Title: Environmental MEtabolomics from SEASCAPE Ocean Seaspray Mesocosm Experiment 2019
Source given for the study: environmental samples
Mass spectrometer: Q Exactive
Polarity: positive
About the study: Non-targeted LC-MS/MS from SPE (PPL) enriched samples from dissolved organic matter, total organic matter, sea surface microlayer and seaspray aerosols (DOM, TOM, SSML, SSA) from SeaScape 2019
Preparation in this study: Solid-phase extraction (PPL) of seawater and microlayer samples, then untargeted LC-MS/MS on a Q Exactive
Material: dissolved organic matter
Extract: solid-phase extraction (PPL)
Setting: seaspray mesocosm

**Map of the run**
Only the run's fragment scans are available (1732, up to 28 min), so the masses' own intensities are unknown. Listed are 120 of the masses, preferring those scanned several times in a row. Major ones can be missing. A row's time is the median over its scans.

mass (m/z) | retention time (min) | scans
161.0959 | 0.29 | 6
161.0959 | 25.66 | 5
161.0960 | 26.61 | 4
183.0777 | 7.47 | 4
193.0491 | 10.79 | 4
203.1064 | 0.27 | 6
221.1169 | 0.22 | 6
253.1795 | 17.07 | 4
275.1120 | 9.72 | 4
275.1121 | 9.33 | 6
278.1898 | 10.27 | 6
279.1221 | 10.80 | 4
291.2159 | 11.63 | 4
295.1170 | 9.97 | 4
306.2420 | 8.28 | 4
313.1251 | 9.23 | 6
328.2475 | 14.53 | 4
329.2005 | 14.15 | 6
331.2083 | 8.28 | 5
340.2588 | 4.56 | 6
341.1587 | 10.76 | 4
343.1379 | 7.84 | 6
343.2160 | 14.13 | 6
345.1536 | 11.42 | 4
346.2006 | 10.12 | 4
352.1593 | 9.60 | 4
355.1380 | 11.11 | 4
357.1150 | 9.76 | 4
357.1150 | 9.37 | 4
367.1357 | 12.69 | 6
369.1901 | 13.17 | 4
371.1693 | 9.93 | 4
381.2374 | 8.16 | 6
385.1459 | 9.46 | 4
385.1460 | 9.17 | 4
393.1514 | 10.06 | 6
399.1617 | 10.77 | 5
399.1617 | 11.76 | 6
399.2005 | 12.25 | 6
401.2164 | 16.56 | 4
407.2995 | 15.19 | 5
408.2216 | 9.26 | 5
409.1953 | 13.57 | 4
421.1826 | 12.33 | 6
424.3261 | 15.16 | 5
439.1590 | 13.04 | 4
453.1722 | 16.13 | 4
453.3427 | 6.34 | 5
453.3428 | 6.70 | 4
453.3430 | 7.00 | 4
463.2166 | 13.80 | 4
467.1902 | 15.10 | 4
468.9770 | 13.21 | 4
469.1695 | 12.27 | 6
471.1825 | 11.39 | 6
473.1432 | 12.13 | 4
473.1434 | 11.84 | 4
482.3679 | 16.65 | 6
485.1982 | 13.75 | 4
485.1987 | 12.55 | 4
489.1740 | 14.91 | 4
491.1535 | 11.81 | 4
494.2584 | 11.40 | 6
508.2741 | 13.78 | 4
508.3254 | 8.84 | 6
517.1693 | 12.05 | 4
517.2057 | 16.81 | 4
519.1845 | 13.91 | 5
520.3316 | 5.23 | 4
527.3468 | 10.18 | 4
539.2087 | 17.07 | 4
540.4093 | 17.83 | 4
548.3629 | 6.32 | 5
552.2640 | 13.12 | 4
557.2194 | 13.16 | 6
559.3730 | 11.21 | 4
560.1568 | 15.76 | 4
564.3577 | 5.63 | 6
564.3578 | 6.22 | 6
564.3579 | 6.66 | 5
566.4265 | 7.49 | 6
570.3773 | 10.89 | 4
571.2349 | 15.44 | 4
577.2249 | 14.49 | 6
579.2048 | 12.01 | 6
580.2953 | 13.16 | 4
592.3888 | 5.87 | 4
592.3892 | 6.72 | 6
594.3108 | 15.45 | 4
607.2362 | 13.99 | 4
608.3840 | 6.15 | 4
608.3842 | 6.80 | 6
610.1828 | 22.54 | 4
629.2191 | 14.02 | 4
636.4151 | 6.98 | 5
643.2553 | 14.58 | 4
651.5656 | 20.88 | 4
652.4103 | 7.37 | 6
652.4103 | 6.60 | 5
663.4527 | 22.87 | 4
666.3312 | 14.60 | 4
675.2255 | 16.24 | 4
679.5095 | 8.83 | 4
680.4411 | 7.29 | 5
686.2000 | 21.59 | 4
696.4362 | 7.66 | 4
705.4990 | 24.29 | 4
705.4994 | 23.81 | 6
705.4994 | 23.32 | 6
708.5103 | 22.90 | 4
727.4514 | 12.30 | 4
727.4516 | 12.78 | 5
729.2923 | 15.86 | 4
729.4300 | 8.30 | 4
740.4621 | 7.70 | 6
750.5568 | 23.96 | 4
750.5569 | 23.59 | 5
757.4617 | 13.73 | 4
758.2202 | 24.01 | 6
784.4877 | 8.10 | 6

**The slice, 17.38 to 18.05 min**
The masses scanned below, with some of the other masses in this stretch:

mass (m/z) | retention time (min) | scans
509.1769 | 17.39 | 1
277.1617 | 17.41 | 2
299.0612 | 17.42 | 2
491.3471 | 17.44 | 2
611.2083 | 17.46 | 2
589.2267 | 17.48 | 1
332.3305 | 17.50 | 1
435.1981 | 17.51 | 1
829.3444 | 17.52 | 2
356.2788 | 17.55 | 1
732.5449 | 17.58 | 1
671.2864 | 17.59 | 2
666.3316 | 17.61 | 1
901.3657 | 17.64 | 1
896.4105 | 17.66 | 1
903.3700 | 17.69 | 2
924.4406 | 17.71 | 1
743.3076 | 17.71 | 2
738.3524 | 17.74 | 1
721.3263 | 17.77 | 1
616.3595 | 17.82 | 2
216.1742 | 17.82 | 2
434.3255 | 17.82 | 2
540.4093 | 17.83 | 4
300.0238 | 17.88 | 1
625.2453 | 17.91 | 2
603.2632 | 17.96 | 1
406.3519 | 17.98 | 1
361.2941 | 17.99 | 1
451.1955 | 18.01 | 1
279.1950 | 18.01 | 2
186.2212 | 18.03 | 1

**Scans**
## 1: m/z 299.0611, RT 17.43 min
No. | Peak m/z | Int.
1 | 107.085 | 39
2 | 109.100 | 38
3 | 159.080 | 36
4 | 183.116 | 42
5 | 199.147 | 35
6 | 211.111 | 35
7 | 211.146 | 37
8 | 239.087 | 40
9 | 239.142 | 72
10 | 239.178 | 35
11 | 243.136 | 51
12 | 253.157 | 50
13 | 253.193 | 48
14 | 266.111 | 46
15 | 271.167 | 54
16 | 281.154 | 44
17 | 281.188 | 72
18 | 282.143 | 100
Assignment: Unassigned.

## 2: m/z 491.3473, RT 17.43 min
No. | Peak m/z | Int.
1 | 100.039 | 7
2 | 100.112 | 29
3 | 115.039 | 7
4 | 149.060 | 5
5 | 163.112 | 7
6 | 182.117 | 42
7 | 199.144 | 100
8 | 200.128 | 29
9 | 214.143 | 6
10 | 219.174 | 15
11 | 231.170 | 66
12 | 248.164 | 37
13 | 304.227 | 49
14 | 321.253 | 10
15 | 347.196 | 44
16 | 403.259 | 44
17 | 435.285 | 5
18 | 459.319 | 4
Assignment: Ion C28H47N2O5+, likely [M+H]+ of C28H46N2O5; structure open. Estimated probability 0.99.
Ranked candidates for C28H46N2O5 [M+H]+: COC(=O)CCC(=O)NCCCCCCNC(=O)CCc1cc(C(C)(C)C)c(O)c(C(C)(C)C)c1 (in silico): 13%; other: 87%
Peak assignments: m/z 100.039 C4H6NO2+; m/z 100.112 C6H14N+; m/z 115.039 C5H7O3+; m/z 149.060 C9H9O2+; m/z 163.112 C11H15O+; m/z 182.117 C10H16NO2+; m/z 199.144 C10H19N2O2+; m/z 200.128 C10H18NO3+; m/z 214.143 C11H20NO3+; m/z 219.174 C15H23O+; m/z 231.170 C11H23N2O3+; m/z 248.164 C15H22NO2+; m/z 304.227 C19H30NO2+ (C9H17NO3 lost); m/z 321.253 C19H33N2O2+ (C9H14O3 lost); m/z 347.196 C19H27N2O4+ (C9H20O lost); m/z 403.259 C23H35N2O4+ (C5H12O lost); m/z 435.285 C24H39N2O5+ (C4H8 lost); m/z 459.319 C27H43N2O4+ (CH4O lost)

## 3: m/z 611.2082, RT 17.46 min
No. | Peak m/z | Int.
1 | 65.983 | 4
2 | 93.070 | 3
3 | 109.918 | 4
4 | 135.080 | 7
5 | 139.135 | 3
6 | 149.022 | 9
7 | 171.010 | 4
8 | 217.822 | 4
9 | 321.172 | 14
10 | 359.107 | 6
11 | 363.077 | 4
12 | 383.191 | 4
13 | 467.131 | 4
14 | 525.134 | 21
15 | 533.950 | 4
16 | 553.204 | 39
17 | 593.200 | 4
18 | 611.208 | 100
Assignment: Tentative composition C30H36NaO12+. Estimated probability 0.85.
Peak assignments: m/z 93.070 C7H9+; m/z 135.080 C9H11O+; m/z 149.022 C8H5O3+; m/z 467.131 C23H24NaO9+ (C7H12O3 lost); m/z 525.134 C25H26NaO11+ (C5H10O lost); m/z 611.208 C30H36NaO12+ (precursor)

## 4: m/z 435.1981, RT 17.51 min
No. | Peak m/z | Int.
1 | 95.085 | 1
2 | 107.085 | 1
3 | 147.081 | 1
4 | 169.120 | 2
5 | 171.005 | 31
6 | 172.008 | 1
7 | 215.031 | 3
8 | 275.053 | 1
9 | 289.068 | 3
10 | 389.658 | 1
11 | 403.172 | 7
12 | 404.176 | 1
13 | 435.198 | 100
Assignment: Ion C21H32NaO8+, likely [M+Na]+ of C21H32O8; structure open. Estimated probability 0.98. Likely class: Benzene and substituted derivatives.
Peak assignments: m/z 169.120 C8H18NaO2+; m/z 215.031 C10H8NaO4+; m/z 289.068 C13H14NaO6+ (C8H18O2 lost); m/z 403.172 C20H28NaO7+ (CH4O lost); m/z 435.198 C21H32NaO8+ (precursor)

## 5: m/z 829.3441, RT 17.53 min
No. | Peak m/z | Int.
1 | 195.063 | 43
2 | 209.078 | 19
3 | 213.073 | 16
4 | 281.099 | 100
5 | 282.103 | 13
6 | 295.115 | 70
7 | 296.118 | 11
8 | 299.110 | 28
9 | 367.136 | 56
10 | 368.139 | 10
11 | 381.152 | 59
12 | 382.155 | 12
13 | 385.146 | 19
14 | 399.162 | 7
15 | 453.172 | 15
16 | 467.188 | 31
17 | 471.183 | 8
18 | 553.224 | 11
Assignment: Tentative composition C37H58NaO19+. Estimated probability 0.59.
Peak assignments: m/z 195.063 C8H12NaO4+; m/z 209.078 C9H14NaO4+; m/z 213.073 C8H14NaO5+; m/z 281.099 C12H18NaO6+; m/z 295.115 C13H20NaO6+; m/z 299.110 C12H20NaO7+; m/z 367.136 C16H24NaO8+; m/z 381.152 C17H26NaO8+; m/z 385.146 C16H26NaO9+; m/z 399.162 C17H28NaO9+; m/z 453.172 C20H30NaO10+; m/z 467.188 C21H32NaO10+; m/z 471.183 C20H32NaO11+; m/z 553.224 C25H38NaO12+

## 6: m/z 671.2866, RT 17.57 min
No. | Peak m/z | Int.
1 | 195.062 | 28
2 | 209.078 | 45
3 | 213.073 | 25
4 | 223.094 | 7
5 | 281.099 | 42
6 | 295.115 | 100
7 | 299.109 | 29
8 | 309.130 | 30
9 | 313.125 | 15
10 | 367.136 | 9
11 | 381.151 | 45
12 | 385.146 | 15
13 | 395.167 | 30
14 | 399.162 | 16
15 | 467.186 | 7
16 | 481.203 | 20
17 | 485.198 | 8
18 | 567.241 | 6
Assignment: Ion C30H48NaO15+, likely [M+Na]+ of C30H48O15; structure open. Estimated probability 0.97. Likely class: Carboxylic acids and derivatives.
Peak assignments: m/z 195.062 C8H12NaO4+; m/z 209.078 C9H14NaO4+; m/z 213.073 C8H14NaO5+; m/z 223.094 C10H16NaO4+; m/z 281.099 C12H18NaO6+; m/z 295.115 C13H20NaO6+; m/z 299.109 C12H20NaO7+; m/z 309.130 C14H22NaO6+; m/z 313.125 C13H22NaO7+; m/z 381.151 C17H26NaO8+; m/z 385.146 C16H26NaO9+; m/z 395.167 C18H28NaO8+; m/z 399.162 C17H28NaO9+; m/z 467.186 C21H32NaO10+; m/z 481.203 C22H34NaO10+ (C8H14O5 lost); m/z 485.198 C21H34NaO11+ (C9H14O4 lost)

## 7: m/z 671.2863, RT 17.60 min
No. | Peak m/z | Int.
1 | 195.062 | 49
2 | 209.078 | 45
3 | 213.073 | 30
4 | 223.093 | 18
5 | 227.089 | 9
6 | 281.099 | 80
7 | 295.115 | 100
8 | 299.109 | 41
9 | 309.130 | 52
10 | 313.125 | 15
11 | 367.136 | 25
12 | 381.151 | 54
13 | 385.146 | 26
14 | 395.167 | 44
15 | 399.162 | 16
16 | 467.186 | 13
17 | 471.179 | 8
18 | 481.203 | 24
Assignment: Ion C30H48NaO15+, likely [M+Na]+ of C30H48O15; structure open. Estimated probability 0.97. Likely class: Carboxylic acids and derivatives.
Peak assignments: m/z 195.062 C8H12NaO4+; m/z 209.078 C9H14NaO4+; m/z 213.073 C8H14NaO5+; m/z 223.093 C10H16NaO4+; m/z 227.089 C9H16NaO5+; m/z 281.099 C12H18NaO6+; m/z 295.115 C13H20NaO6+; m/z 299.109 C12H20NaO7+; m/z 309.130 C14H22NaO6+; m/z 313.125 C13H22NaO7+; m/z 367.136 C16H24NaO8+; m/z 381.151 C17H26NaO8+; m/z 385.146 C16H26NaO9+; m/z 395.167 C18H28NaO8+; m/z 399.162 C17H28NaO9+; m/z 481.203 C22H34NaO10+ (C8H14O5 lost)

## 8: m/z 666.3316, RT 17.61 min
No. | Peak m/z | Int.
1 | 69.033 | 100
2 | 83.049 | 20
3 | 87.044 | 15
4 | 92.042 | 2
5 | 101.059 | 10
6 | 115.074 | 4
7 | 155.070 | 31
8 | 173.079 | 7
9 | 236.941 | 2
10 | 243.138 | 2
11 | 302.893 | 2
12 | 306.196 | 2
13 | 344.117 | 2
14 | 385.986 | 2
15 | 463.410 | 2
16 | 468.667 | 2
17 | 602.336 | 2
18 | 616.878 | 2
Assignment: Elutes with scan 6, and the two masses fit one molecule, C30H48O15, as [M+Na]+ there and [M+NH4]+ here. That would make the ion C30H52NO15+.
Peak assignments: m/z 69.033 C4H5O+; m/z 83.049 C5H7O+; m/z 87.044 C4H7O2+; m/z 101.059 C5H9O2+; m/z 155.070 C8H11O3+; m/z 173.079 C8H13O4+

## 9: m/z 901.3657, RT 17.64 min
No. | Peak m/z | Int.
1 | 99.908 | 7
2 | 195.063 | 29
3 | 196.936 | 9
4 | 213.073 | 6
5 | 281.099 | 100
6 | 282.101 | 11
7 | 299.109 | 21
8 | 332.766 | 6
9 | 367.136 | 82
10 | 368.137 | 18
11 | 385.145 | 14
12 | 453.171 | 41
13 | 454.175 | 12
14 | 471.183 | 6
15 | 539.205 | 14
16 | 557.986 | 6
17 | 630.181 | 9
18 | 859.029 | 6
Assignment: Likely CC(O)CC(=O)OC(C)CC(=O)OC(C)CC(=O)OC(C)CC(=O)OC(C)CC(=O)OC(C)CC(=O)OC(C)CC(=O)OC(C)CC(=O)OC(C)CC(=O)OC(C)CC(=O)O (C40H62O21, [M+Na]+). Estimated probability 0.75. Likely class: Carboxylic acids and derivatives.
Ranked candidates for C40H62O21 [M+Na]+: CC(O)CC(=O)OC(C)CC(=O)OC(C)CC(=O)OC(C)CC(=O)OC(C)CC(=O)OC(C)CC(=O)OC(C)CC(=O)OC(C)CC(=O)OC(C)CC(=O)OC(C)CC(=O)O: 75%; other: 25%
Peak assignments: m/z 213.073 C8H14NaO5+; m/z 281.099 C12H18NaO6+; m/z 299.109 C12H20NaO7+; m/z 367.136 C16H24NaO8+; m/z 385.145 C16H26NaO9+; m/z 453.171 C20H30NaO10+; m/z 471.183 C20H32NaO11+

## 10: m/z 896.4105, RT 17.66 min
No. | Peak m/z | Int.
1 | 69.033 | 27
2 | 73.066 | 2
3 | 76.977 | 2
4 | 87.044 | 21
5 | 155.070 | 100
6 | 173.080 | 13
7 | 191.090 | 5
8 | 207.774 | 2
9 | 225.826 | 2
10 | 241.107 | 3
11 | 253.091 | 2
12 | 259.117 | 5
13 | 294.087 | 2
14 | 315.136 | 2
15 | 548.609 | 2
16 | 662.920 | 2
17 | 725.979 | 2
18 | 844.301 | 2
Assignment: Comes out with scan 9, and the two masses fit one molecule, C40H62O21, as [M+Na]+ there and [M+NH4]+ here. Likely CC(O)CC(=O)OC(C)CC(=O)OC(C)CC(=O)OC(C)CC(=O)OC(C)CC(=O)OC(C)CC(=O)OC(C)CC(=O)OC(C)CC(=O)OC(C)CC(=O)OC(C)CC(=O)O (C40H62O21, [M+NH4]+). Estimated probability 0.71. Likely class: Carboxylic acids and derivatives.
Ranked candidates for C40H62O21 [M+NH4]+: CC(O)CC(=O)OC(C)CC(=O)OC(C)CC(=O)OC(C)CC(=O)OC(C)CC(=O)OC(C)CC(=O)OC(C)CC(=O)OC(C)CC(=O)OC(C)CC(=O)OC(C)CC(=O)O: 71%; other: 29%
Peak assignments: m/z 69.033 C4H5O+; m/z 87.044 C4H7O2+; m/z 155.070 C8H11O3+; m/z 173.080 C8H13O4+; m/z 191.090 C8H15O5+; m/z 259.117 C12H19O6+

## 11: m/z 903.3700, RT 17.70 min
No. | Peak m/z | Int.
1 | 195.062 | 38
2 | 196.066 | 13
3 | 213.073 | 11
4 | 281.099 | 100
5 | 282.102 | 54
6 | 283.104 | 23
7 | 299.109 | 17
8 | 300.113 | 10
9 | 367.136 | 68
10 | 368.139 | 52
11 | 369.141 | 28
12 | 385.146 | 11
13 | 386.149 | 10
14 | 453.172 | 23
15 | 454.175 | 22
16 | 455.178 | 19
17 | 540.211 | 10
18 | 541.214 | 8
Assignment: Tentative composition C40H62NaO21+. The selected precursor is its M+2 isotope peak. Estimated probability 0.60.

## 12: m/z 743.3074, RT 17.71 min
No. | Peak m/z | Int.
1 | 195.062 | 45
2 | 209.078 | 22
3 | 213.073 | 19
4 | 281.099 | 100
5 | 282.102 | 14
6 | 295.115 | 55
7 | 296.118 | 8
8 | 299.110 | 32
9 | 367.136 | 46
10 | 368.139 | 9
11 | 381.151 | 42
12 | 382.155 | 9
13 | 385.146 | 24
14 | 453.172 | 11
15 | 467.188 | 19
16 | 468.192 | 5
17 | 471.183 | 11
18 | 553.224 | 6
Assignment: Ion C33H52NaO17+, likely [M+Na]+ of C33H52O17; structure open. Estimated probability 0.99. Likely class: Carboxylic acids and derivatives.
Ranked candidates for C33H52O17 [M+Na]+: COC(=O)CC(C)OC(=O)CC(C)OC(=O)CC(C)OC(=O)CC(C)OC(=O)CC(C)OC(=O)CC(C)OC(=O)CC(C)OC(=O)CC(C)O (in silico): 16%; other: 84%
Peak assignments: m/z 195.062 C8H12NaO4+; m/z 209.078 C9H14NaO4+; m/z 213.073 C8H14NaO5+; m/z 281.099 C12H18NaO6+; m/z 295.115 C13H20NaO6+; m/z 299.110 C12H20NaO7+; m/z 367.136 C16H24NaO8+; m/z 381.151 C17H26NaO8+; m/z 385.146 C16H26NaO9+; m/z 453.172 C20H30NaO10+; m/z 467.188 C21H32NaO10+; m/z 471.183 C20H32NaO11+; m/z 553.224 C25H38NaO12+ (C8H14O5 lost)

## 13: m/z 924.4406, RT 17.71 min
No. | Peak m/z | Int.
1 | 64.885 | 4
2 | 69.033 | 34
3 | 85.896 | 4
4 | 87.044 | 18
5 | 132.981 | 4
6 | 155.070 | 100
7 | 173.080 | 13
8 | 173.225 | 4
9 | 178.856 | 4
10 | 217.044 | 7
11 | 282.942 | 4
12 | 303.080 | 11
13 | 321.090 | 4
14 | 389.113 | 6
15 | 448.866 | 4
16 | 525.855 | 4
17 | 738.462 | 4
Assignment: Low-mass fragments fit 155.070 C8H11O3+, 87.044 C4H7O2+, 69.033 C4H5O+.

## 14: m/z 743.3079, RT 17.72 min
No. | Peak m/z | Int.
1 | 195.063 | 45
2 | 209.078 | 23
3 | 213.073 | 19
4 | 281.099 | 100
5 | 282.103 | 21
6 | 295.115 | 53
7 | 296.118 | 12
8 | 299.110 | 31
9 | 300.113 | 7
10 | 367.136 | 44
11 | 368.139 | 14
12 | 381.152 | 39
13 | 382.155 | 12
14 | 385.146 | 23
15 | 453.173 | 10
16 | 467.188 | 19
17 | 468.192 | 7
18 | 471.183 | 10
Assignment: Ion C33H52NaO17+, likely [M+Na]+ of C33H52O17; structure open. Estimated probability 0.97. Likely class: Carboxylic acids and derivatives.
Ranked candidates for C33H52O17 [M+Na]+: COC(=O)CC(C)OC(=O)CC(C)OC(=O)CC(C)OC(=O)CC(C)OC(=O)CC(C)OC(=O)CC(C)OC(=O)CC(C)OC(=O)CC(C)O (in silico): 16%; other: 84%
Peak assignments: m/z 195.063 C8H12NaO4+; m/z 209.078 C9H14NaO4+; m/z 213.073 C8H14NaO5+; m/z 281.099 C12H18NaO6+; m/z 295.115 C13H20NaO6+; m/z 299.110 C12H20NaO7+; m/z 367.136 C16H24NaO8+; m/z 381.152 C17H26NaO8+; m/z 385.146 C16H26NaO9+; m/z 453.173 C20H30NaO10+; m/z 467.188 C21H32NaO10+; m/z 471.183 C20H32NaO11+

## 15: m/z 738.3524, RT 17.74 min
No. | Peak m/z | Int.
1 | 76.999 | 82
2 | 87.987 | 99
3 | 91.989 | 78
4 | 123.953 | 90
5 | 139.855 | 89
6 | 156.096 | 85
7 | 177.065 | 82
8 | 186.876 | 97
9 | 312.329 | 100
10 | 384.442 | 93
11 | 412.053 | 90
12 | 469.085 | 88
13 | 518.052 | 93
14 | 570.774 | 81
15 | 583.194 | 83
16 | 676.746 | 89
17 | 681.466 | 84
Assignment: Elutes with scan 12, and together they fit one molecule, C33H52O17, as [M+Na]+ there and [M+NH4]+ here. So this ion is probably C33H56NO17+.

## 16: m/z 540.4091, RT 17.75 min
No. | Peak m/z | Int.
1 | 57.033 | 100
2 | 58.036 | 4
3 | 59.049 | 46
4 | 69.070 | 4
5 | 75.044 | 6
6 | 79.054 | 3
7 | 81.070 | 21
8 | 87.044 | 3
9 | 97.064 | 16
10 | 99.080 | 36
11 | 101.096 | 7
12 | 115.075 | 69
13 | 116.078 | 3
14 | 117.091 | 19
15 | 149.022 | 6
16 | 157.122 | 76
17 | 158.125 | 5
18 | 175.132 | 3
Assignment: Ion C27H58NO9+, likely [M+NH4]+ of C27H54O9; structure open. Estimated probability 0.90. Likely class: Organooxygen compounds.
Ranked candidates for C27H54O9 [M+NH4]+: C=CCOCC(C)OCC(C)OCC(C)OCC(C)OCC(C)OCC(C)OCC(C)OCC(C)O (in silico): 19%; C=CCOC(C)COC(C)COC(C)COC(C)COC(C)COC(C)COC(C)COC(C)CO (in silico): 3%; other: 78%
Peak assignments: m/z 57.033 C3H5O+; m/z 59.049 C3H7O+; m/z 75.044 C3H7O2+; m/z 81.070 C6H9+; m/z 97.064 C6H9O+; m/z 99.080 C6H11O+; m/z 101.096 C6H13O+; m/z 115.075 C6H11O2+; m/z 117.091 C6H13O2+; m/z 149.022 C8H5O3+; m/z 157.122 C9H17O2+

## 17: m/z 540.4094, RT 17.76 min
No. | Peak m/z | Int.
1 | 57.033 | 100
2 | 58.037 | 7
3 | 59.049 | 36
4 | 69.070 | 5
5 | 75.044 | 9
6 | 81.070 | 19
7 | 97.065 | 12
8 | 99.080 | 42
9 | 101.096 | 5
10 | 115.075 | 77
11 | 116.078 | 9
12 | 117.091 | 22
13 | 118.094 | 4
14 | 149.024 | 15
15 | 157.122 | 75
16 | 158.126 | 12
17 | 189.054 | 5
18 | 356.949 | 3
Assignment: Ion C27H58NO9+, likely [M+NH4]+ of C27H54O9; structure open. Estimated probability 0.89. Likely class: Organooxygen compounds.
Ranked candidates for C27H54O9 [M+NH4]+: C=CCOCC(C)OCC(C)OCC(C)OCC(C)OCC(C)OCC(C)OCC(C)OCC(C)O (in silico): 19%; C=CCOC(C)COC(C)COC(C)COC(C)COC(C)COC(C)COC(C)COC(C)CO (in silico): 3%; other: 78%
Peak assignments: m/z 57.033 C3H5O+; m/z 59.049 C3H7O+; m/z 69.070 C5H9+; m/z 75.044 C3H7O2+; m/z 81.070 C6H9+; m/z 97.065 C6H9O+; m/z 99.080 C6H11O+; m/z 101.096 C6H13O+; m/z 115.075 C6H11O2+; m/z 117.091 C6H13O2+; m/z 149.024 C8H5O3+; m/z 157.122 C9H17O2+; m/z 189.054 C11H9O3+

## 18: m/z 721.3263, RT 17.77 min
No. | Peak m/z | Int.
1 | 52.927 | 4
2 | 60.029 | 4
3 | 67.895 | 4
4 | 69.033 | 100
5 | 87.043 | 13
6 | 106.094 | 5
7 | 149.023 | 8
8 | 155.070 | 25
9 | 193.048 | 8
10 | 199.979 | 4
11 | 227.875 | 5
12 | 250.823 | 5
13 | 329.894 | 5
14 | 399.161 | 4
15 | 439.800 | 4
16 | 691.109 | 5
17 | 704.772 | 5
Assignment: Appears at about the same time as scan 12, and together they fit one molecule, C33H52O17, as [M+Na]+ there and [M+H]+ here. That would make the ion C33H53O17+.
Peak assignments: m/z 69.033 C4H5O+; m/z 87.043 C4H7O2+; m/z 149.023 C8H5O3+; m/z 155.070 C8H11O3+; m/z 193.048 C10H9O4+

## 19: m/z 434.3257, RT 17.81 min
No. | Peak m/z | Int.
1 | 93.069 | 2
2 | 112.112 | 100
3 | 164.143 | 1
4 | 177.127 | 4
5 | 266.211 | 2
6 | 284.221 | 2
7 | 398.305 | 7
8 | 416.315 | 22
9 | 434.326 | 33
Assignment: Composition C26H44NO4+; not identified further. Estimated probability 1.00. Likely class: Steroids and steroid derivatives.
Peak assignments: m/z 112.112 C7H14N+; m/z 398.305 C26H40NO2+ (2 H2O lost); m/z 416.315 C26H42NO3+ (H2O lost); m/z 434.326 C26H44NO4+ (precursor)

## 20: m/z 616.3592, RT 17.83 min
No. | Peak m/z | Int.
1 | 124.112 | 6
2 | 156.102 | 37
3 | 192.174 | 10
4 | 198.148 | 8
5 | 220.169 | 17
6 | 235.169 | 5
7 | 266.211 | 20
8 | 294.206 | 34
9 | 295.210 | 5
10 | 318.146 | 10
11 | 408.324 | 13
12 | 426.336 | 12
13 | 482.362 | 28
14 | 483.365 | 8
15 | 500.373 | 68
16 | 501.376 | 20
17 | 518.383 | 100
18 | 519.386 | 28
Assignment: Losses from the precursor: H3PO4 to 518.383. Low-mass fragments fit 156.102 C8H14NO2+, 124.112 C8H14N+.

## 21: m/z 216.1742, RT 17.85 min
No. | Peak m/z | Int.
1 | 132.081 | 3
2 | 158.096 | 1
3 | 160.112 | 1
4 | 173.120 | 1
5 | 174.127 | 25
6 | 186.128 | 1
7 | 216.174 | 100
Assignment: Composition C15H22N+; not identified further. Estimated probability 1.00.
Peak assignments: m/z 132.081 C9H10N+ (C6H12 lost); m/z 158.096 C11H12N+ (C4H10 lost); m/z 160.112 C11H14N+ (C4H8 lost); m/z 174.127 C12H16N+ (C3H6 lost); m/z 216.174 C15H22N+ (precursor)

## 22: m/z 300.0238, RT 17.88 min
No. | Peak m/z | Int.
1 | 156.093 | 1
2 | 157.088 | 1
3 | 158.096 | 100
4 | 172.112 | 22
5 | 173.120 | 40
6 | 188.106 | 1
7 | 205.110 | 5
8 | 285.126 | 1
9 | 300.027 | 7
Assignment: No confident match or formula.

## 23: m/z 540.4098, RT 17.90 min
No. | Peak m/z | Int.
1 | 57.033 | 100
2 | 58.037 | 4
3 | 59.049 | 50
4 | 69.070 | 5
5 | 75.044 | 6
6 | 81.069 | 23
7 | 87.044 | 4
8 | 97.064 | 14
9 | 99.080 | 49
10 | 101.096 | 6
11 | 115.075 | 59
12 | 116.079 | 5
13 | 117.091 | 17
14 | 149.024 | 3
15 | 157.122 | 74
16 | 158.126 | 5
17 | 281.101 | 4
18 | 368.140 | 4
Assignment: Ion C27H58NO9+, likely [M+NH4]+ of C27H54O9; structure open. Estimated probability 0.90. Likely class: Organooxygen compounds.
Ranked candidates for C27H54O9 [M+NH4]+: C=CCOCC(C)OCC(C)OCC(C)OCC(C)OCC(C)OCC(C)OCC(C)OCC(C)O (in silico): 19%; C=CCOC(C)COC(C)COC(C)COC(C)COC(C)COC(C)COC(C)COC(C)CO (in silico): 3%; other: 78%
Peak assignments: m/z 57.033 C3H5O+; m/z 59.049 C3H7O+; m/z 69.070 C5H9+; m/z 75.044 C3H7O2+; m/z 81.069 C6H9+; m/z 97.064 C6H9O+; m/z 99.080 C6H11O+; m/z 101.096 C6H13O+; m/z 115.075 C6H11O2+; m/z 117.091 C6H13O2+; m/z 157.122 C9H17O2+

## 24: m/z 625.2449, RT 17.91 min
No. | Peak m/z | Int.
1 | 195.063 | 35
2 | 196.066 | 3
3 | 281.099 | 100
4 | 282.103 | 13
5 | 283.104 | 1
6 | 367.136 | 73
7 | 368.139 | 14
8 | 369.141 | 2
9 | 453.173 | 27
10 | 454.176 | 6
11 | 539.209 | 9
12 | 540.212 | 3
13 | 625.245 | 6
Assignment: Tentatively CC1CC(=O)OC(C)CC(=O)OC(C)CC(=O)OC(C)CC(=O)OC(C)CC(=O)OC(C)CC(=O)OC(C)CC(=O)O1 (C28H42O14, [M+Na]+). Estimated probability 0.59. Likely class: Carboxylic acids and derivatives.
Ranked candidates for C28H42O14 [M+Na]+: CC1CC(=O)OC(C)CC(=O)OC(C)CC(=O)OC(C)CC(=O)OC(C)CC(=O)OC(C)CC(=O)OC(C)CC(=O)O1: 59%; CCC1OC(=O)C(CC)OC(=O)C(CC)OC(=O)C(CC)OC(=O)C(CC)OC(=O)C(CC)OC(=O)C(CC)OC1=O: 6%; other: 35%
Peak assignments: m/z 195.063 C8H12NaO4+; m/z 281.099 C12H18NaO6+; m/z 367.136 C16H24NaO8+; m/z 453.173 C20H30NaO10+ (C8H12O4 lost); m/z 539.209 C24H36NaO12+ (C4H6O2 lost); m/z 625.245 C28H42NaO14+ (precursor)

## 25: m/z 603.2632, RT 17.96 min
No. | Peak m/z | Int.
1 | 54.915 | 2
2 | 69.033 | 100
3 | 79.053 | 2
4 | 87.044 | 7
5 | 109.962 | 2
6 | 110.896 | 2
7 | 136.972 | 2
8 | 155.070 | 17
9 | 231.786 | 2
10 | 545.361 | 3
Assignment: Comes out with scan 24, and the two masses fit one molecule, C28H42O14, as [M+Na]+ there and [M+H]+ here. The ion is then C28H43O14+.
Peak assignments: m/z 69.033 C4H5O+; m/z 87.044 C4H7O2+; m/z 155.070 C8H11O3+

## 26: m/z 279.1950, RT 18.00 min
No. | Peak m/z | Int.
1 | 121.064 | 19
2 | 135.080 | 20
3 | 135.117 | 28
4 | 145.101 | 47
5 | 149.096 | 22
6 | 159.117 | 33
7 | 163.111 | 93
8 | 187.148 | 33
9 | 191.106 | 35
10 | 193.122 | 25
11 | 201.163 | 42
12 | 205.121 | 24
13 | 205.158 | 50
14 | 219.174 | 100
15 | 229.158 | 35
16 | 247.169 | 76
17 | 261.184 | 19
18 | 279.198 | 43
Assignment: Composition C17H27O3+; not identified further. Estimated probability 1.00.
Peak assignments: m/z 121.064 C8H9O+ (C9H18O2 lost); m/z 135.080 C9H11O+ (C8H16O2 lost); m/z 135.117 C10H15+ (C7H12O3 lost); m/z 145.101 C11H13+ (C6H14O3 lost); m/z 149.096 C10H13O+ (C7H14O2 lost); m/z 159.117 C12H15+ (C5H12O3 lost); m/z 163.111 C11H15O+ (C6H12O2 lost); m/z 187.148 C14H19+ (C3H8O3 lost); m/z 191.106 C12H15O2+ (C5H12O lost); m/z 193.122 C12H17O2+ (C5H10O lost); m/z 201.163 C15H21+ (C2H6O3 lost); m/z 205.121 C13H17O2+ (C4H10O lost); m/z 205.158 C14H21O+ (C3H6O2 lost); m/z 219.174 C15H23O+ (C2H4O2 lost); m/z 229.158 C16H21O+; m/z 247.169 C16H23O2+ (CH4O lost); m/z 261.184 C17H25O2+ (H2O lost); m/z 279.198 C17H27O3+ (precursor)

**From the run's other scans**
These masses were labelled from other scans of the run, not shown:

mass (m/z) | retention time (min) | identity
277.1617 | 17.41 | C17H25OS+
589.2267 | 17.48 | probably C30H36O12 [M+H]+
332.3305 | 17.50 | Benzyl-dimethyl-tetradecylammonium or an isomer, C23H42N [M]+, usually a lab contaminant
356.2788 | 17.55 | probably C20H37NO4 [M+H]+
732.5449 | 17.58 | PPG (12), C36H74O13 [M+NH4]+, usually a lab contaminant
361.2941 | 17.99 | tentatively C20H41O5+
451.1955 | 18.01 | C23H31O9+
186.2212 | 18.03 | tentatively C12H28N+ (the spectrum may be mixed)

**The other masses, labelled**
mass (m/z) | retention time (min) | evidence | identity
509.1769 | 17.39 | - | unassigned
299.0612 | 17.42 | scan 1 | unassigned
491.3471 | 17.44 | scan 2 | probably C28H46N2O5 [M+H]+
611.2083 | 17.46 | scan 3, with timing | probably [M+Na]+ of the molecule that gives 589.2267 (C30H36O12)
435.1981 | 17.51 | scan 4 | probably C21H32O8 [M+Na]+
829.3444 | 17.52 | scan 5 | tentatively C37H58NaO19+
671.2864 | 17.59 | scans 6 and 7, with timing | probably [M+Na]+ of the molecule that gives 666.3316 (C30H48O15)
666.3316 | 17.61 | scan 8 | probably C30H48O15 [M+NH4]+
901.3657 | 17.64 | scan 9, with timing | probably [M+Na]+ of the molecule that gives 896.4105 (C40H62O21)
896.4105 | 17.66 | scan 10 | likely CC(O)CC(=O)OC(C)CC(=O)OC(C)CC(=O)OC(C)CC(=O)OC(C)CC(=O)OC(C)CC(=O)OC(C)CC(=O)OC(C)CC(=O)OC(C)CC(=O)OC(C)CC(=O)O, C40H62O21 [M+NH4]+
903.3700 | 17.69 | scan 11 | perhaps an isotope peak of C40H62NaO21+
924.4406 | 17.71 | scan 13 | unassigned
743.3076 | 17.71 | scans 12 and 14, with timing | probably [M+Na]+ of the molecule that gives 721.3263 (C33H52O17)
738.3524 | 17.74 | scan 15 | tentatively C33H56NO17+
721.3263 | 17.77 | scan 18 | probably C33H52O17 [M+H]+
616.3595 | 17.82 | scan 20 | unassigned
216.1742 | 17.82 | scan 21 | C15H22N+
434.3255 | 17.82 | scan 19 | C26H44NO4+
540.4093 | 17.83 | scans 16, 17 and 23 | probably C27H54O9 [M+NH4]+
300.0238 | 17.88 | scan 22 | unassigned
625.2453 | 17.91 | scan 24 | tentatively CC1CC(=O)OC(C)CC(=O)OC(C)CC(=O)OC(C)CC(=O)OC(C)CC(=O)OC(C)CC(=O)OC(C)CC(=O)O1, C28H42O14 [M+Na]+, usually a lab contaminant
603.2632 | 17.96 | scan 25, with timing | probably [M+H]+ of the molecule that gives 625.2453 (C28H42O14), usually a lab contaminant
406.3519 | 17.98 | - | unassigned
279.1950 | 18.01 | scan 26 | C17H27O3+

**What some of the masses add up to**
- At 17.48 min, 2 masses probably come from one molecule, C30H36O12: 589.2267 [M+H]+ and 611.2083 [M+Na]+.
- At 17.61 min, 2 masses probably come from one molecule, C30H48O15: 666.3316 [M+NH4]+ and 671.2864 [M+Na]+.
- At 17.66 min, 2 masses probably come from one molecule, likely CC(O)CC(=O)OC(C)CC(=O)OC(C)CC(=O)OC(C)CC(=O)OC(C)CC(=O)OC(C)CC(=O)OC(C)CC(=O)OC(C)CC(=O)OC(C)CC(=O)OC(C)CC(=O)O (C40H62O21): 896.4105 [M+NH4]+ and 901.3657 [M+Na]+.
- At 17.77 min, 2 masses probably come from one molecule, C33H52O17: 721.3263 [M+H]+ and 743.3076 [M+Na]+.
- At 17.91 min, 2 masses probably come from one molecule, tentatively CC1CC(=O)OC(C)CC(=O)OC(C)CC(=O)OC(C)CC(=O)OC(C)CC(=O)OC(C)CC(=O)OC(C)CC(=O)O1 (C28H42O14), usually a lab contaminant: 625.2453 [M+Na]+ and 603.2632 [M+H]+.